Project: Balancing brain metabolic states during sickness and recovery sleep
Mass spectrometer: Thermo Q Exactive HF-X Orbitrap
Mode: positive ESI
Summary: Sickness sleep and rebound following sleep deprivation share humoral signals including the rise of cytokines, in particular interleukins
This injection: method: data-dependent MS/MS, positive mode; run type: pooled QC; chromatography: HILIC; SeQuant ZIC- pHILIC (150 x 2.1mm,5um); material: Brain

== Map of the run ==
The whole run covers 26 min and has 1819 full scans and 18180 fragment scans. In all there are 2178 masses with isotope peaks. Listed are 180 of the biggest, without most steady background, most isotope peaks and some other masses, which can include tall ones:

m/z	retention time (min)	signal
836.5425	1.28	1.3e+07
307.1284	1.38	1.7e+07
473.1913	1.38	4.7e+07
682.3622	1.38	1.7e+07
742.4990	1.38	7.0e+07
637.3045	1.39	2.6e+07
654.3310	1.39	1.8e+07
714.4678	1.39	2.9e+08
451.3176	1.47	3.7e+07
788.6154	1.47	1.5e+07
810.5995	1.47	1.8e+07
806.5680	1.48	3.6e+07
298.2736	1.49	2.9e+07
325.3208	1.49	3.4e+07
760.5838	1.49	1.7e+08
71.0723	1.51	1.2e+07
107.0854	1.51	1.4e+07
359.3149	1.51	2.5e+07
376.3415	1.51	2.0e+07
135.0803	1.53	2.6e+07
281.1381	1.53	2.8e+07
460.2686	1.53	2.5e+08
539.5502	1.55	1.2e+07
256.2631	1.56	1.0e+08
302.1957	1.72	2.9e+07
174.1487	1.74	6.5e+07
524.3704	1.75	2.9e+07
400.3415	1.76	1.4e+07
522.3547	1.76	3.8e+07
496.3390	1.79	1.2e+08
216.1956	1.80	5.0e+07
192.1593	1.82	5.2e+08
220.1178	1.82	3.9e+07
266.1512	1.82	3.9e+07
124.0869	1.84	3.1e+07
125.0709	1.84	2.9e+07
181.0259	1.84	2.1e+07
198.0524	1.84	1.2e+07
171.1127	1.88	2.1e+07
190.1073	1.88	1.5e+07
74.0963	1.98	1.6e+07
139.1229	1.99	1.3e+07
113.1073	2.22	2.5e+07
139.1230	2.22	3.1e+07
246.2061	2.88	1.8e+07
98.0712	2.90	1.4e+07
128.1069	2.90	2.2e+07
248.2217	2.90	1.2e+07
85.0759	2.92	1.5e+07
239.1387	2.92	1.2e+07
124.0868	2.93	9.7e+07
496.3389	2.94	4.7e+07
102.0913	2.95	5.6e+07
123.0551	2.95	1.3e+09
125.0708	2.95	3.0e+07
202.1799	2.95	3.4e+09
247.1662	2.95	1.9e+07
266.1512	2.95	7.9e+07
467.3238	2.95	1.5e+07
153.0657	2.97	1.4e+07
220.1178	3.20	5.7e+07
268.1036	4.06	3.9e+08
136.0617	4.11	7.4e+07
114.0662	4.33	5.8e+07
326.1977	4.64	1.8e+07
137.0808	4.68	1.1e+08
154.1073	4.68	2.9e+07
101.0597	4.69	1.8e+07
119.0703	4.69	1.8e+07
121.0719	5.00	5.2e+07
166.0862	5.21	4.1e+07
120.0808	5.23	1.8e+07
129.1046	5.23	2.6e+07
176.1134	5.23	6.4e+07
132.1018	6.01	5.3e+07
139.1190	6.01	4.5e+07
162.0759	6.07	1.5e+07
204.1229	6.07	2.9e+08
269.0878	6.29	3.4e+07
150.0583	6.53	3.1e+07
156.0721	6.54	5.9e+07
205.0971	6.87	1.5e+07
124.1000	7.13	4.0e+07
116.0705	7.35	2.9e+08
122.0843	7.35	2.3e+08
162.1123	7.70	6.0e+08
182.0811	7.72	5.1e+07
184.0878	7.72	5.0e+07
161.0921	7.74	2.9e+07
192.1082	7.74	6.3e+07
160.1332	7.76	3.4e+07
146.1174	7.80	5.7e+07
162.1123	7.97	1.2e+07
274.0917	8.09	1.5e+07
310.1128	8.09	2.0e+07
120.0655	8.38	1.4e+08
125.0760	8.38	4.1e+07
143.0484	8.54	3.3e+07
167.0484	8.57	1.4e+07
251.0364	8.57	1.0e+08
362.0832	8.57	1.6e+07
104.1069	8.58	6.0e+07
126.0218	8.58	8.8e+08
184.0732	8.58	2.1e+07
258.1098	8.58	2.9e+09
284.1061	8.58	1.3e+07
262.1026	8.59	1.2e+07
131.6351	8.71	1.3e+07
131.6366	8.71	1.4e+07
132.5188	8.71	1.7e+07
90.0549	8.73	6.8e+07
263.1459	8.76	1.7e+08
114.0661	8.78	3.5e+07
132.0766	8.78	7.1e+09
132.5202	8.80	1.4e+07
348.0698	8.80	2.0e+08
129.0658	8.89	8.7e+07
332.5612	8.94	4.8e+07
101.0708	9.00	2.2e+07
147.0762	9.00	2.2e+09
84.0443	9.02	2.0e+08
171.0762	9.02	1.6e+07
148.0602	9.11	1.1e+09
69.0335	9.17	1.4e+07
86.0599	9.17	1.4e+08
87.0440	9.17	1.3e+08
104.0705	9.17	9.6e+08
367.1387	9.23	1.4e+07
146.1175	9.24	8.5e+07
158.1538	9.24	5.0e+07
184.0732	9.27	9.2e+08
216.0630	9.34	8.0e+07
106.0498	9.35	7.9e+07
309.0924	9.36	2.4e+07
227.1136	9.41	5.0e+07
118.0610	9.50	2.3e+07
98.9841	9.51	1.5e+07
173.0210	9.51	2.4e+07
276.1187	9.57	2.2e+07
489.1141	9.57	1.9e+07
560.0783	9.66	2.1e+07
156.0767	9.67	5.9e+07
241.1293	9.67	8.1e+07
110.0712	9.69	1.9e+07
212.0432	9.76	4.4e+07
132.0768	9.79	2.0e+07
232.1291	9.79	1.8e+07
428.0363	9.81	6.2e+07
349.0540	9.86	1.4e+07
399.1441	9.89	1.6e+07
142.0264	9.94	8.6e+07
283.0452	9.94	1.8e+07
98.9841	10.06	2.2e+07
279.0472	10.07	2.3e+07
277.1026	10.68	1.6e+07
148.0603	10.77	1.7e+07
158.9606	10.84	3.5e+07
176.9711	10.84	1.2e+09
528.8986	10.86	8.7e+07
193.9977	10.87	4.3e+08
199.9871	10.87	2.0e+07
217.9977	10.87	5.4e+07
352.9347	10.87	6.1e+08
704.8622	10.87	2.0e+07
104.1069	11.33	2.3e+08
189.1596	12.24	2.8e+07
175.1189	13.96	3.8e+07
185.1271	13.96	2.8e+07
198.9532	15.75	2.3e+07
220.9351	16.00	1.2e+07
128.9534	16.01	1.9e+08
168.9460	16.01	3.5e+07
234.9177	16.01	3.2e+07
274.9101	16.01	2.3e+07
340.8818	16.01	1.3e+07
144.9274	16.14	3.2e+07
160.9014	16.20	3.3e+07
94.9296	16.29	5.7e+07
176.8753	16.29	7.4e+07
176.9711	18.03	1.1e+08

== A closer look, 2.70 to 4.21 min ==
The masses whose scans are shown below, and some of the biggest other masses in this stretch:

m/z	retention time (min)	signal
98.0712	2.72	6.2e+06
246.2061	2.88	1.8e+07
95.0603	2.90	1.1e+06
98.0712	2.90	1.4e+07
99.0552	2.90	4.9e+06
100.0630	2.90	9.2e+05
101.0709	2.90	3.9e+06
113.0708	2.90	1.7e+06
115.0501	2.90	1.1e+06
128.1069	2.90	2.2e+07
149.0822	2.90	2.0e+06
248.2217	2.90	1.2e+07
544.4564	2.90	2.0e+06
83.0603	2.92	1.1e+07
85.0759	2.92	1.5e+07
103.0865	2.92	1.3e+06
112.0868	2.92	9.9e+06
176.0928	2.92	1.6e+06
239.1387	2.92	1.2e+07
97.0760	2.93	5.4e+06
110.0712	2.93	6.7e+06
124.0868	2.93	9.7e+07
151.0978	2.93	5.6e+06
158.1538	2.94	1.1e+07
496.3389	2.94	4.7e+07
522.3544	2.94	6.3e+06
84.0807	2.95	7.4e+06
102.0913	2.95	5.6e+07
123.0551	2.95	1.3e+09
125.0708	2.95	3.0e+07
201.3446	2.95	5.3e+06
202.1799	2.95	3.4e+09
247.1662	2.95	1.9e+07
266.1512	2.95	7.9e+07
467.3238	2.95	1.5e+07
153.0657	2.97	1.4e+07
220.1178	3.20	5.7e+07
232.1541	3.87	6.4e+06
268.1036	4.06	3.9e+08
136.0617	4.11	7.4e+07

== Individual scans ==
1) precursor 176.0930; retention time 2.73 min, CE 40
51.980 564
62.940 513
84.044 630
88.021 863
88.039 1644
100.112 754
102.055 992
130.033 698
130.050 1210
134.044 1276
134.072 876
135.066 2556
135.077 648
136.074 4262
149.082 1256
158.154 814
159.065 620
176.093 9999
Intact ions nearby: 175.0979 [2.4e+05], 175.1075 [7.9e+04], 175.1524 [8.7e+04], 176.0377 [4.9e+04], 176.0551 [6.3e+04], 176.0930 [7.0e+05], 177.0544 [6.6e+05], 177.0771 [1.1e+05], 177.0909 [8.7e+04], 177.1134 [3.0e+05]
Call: Losses from the precursor: NH3 to 159.065, HCN to 149.082. Ion formula C8H10N5+; adduct and structure open.

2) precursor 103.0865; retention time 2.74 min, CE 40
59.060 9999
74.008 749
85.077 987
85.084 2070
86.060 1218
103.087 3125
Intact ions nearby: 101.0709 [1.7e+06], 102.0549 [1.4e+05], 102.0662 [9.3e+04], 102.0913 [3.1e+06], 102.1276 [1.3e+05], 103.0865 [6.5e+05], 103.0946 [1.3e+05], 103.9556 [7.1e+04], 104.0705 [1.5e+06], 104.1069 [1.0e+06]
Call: Losses from the precursor: NH3 to 86.060. Fragments with one fitting formula: 86.060 C4H8NO+, 59.060 C2H7N2+. Ranked ion formulas (unconfirmed): C4H11N2O+, score 0.90. Top candidate: [M+H]+ of C4H10N2O. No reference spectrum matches.

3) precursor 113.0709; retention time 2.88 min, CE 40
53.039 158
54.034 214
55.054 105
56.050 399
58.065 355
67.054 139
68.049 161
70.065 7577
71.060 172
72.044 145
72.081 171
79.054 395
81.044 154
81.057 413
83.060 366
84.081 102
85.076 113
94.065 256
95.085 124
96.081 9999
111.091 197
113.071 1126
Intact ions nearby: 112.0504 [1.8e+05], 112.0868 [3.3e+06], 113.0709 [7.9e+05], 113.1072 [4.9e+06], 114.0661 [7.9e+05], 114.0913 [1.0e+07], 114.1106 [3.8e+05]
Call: Losses from the precursor: HNCO to 70.065. Likely formula C5H8N2O ([M+H]+, ion C5H9N2O+). The spectrum may be mixed.

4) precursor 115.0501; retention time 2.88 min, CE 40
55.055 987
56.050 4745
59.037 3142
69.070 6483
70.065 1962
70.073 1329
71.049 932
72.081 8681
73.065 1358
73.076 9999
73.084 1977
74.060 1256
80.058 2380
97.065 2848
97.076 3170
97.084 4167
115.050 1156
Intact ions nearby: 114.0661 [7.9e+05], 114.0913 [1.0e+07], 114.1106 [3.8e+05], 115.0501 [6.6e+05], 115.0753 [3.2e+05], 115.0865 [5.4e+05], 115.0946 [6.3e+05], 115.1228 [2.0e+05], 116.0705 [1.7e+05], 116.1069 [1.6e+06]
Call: Best ion formula, uncertain: C4H7N2O2+. The call may need more than this one scan. The spectrum may be mixed.

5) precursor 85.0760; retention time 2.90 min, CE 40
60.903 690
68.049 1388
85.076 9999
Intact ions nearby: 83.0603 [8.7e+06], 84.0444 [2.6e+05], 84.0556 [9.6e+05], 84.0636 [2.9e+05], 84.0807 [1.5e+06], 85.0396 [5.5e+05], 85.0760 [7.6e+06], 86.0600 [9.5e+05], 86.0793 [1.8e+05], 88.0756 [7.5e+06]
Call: Losses from the precursor: NH3 to 68.049. Ion formula C4H9N2+; adduct and structure open. This scan alone may not settle the call. Confidence 0.98.
Ranked candidates for C4H8N2 [M+H]+: 4-aminobutanenitrile, N#CCCCN: 0.10; 2-methylpropane-1,3-diimine, CC(C=N)C=N: 0.03; none of these: 0.87

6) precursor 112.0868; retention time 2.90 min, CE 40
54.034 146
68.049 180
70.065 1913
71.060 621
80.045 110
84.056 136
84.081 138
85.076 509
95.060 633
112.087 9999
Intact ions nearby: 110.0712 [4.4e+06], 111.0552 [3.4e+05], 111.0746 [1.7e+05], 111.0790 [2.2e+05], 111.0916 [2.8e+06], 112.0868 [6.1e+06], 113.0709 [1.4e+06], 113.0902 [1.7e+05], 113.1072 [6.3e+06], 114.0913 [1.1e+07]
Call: Ion formula C5H10N3+; adduct and structure open. Confidence 1.00.

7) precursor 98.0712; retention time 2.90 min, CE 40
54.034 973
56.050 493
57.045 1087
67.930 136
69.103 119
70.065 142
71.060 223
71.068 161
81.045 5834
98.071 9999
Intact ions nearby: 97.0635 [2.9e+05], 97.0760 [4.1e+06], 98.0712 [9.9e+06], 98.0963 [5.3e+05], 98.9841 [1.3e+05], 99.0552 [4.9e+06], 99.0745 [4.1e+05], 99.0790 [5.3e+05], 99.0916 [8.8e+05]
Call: Ion formula C4H8N3+; adduct and structure open. Confidence 1.00.

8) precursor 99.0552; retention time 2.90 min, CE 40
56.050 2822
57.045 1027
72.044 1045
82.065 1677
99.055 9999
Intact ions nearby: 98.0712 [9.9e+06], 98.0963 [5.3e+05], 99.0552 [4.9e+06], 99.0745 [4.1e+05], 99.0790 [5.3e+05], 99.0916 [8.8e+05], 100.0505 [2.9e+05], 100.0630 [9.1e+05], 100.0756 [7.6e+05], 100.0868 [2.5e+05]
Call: Losses from the precursor: HCN to 72.044, C2H2O to 57.045, HNCO to 56.050. Assigned ions: 72.044 C3H6NO+, 57.045 C2H5N2+, 56.050 C3H6N+. Best ion formula, uncertain: C4H7N2O+. Confidence 0.68.

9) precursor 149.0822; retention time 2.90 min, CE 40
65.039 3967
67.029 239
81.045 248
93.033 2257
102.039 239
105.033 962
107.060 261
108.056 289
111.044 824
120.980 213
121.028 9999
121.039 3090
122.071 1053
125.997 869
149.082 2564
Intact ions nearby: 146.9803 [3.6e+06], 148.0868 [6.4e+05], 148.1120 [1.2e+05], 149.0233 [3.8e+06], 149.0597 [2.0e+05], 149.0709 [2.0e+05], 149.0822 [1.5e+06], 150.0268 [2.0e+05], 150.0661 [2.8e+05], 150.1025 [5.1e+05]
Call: Appears at about the same time as scan 1, whose fragments include this mass, so it may be a piece broken off in the ion source. Going by this scan only: Best ion formula, uncertain: C7H9N4+. May be an in-source fragment. The spectrum may be mixed.

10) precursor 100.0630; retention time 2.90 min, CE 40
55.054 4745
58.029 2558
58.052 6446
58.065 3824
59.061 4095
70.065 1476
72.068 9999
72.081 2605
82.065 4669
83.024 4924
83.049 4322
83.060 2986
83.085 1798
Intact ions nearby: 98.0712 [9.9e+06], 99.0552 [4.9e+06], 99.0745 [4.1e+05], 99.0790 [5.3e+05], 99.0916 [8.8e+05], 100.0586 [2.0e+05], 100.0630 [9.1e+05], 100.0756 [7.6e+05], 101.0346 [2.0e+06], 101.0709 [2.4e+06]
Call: Losses from the precursor: CO to 72.068, C2H2O to 58.052. Fragments with one fitting formula: 83.060 C4H7N2+, 59.061 C2H7N2+, 58.065 C3H8N+, 58.029 C2H4NO+, 55.054 C4H7+. No formula scored well. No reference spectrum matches. The spectrum may be mixed.

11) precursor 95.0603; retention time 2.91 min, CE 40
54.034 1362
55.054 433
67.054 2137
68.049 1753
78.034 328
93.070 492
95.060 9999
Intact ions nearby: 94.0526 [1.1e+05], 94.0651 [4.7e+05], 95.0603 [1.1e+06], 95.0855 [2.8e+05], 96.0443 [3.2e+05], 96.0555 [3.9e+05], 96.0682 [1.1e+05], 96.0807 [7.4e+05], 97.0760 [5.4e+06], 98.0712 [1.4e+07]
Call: Appears at about the same time as scan 6, which has this ion among its fragments, so it may be a piece formed before the scan. Going by this scan only: Losses from the precursor: NH3 to 78.034, HCN to 68.049. Ion formula C5H7N2+; adduct and structure open. Confidence 0.99.

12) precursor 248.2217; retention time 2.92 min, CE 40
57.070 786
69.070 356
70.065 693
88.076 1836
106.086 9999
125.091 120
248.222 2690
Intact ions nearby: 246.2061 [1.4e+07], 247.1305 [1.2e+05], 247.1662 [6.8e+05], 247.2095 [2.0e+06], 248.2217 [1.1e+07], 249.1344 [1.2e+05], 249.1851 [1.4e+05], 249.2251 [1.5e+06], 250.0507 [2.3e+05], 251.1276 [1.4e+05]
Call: Ion formula C13H30NO3+; adduct and structure open. Confidence 0.99.

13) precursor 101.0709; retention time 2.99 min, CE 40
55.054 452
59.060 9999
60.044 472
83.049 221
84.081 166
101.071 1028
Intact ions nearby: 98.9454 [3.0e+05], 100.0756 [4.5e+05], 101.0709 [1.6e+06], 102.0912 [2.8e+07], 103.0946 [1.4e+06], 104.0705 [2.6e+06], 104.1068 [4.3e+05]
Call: Losses from the precursor: C2H2O to 59.060. Likely formula C4H8N2O ([M+H]+, ion C4H9N2O+). Confidence 0.89.

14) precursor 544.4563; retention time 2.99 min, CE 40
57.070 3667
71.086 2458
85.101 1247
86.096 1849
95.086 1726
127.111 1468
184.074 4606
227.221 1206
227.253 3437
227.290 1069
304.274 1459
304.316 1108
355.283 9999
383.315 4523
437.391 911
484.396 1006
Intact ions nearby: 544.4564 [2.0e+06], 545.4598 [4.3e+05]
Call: Fragments with one fitting formula: 127.111 C8H15O+, 95.086 C7H11+, 86.096 C5H12N+, 71.086 C5H11+, 57.070 C4H9+. No formula scored well. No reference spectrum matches.

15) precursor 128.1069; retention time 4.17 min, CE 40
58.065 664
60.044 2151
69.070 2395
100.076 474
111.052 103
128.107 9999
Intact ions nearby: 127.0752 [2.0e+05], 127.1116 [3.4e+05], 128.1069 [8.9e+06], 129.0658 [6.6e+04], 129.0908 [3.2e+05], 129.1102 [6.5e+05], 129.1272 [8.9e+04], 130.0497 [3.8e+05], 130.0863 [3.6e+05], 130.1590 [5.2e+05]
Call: Assigned product ions: 69.070 C5H9+, 60.044 C2H6NO+. Ion formula C7H14NO+; adduct and structure open. Confidence 1.00.

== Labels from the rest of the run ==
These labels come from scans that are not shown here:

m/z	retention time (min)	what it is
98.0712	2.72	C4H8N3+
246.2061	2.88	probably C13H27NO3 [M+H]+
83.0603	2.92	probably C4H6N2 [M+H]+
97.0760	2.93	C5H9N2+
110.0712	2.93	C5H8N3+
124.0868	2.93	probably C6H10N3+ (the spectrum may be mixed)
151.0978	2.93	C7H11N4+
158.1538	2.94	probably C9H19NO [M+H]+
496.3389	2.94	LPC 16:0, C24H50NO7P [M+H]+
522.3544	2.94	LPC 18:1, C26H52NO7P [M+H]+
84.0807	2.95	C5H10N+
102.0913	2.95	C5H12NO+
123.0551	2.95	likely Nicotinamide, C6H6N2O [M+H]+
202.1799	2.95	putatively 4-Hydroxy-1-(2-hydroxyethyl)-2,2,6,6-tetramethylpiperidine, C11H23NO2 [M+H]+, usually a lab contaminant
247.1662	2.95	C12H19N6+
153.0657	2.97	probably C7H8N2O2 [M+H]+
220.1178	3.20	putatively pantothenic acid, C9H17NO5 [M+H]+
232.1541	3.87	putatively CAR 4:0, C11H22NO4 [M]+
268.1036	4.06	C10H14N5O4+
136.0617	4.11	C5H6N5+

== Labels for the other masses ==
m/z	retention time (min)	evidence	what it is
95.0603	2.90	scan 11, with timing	C5H7N2+, probably an in-source fragment of the molecule that gives 112.0868 (C5H10N3+)
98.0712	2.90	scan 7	C4H8N3+
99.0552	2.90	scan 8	tentatively C4H7N2O+
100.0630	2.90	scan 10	unknown
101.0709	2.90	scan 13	probably C4H8N2O [M+H]+
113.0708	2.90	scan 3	probably C5H8N2O [M+H]+ (the spectrum may be mixed)
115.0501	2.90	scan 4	tentatively C4H7N2O2+ (the spectrum may be mixed)
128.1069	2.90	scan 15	C7H14NO+
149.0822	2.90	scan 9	tentatively C7H9N4+ (the spectrum may be mixed)
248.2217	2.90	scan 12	C13H30NO3+
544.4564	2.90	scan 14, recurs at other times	unknown (perhaps background, or a peak's tail)
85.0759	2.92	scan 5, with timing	C4H9N2+, probably an in-source fragment of the molecule that gives 112.0868 (C5H10N3+)
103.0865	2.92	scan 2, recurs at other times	unknown (perhaps background, or a peak's tail)
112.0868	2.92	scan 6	C5H10N3+
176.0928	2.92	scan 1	probably C8H10N5+
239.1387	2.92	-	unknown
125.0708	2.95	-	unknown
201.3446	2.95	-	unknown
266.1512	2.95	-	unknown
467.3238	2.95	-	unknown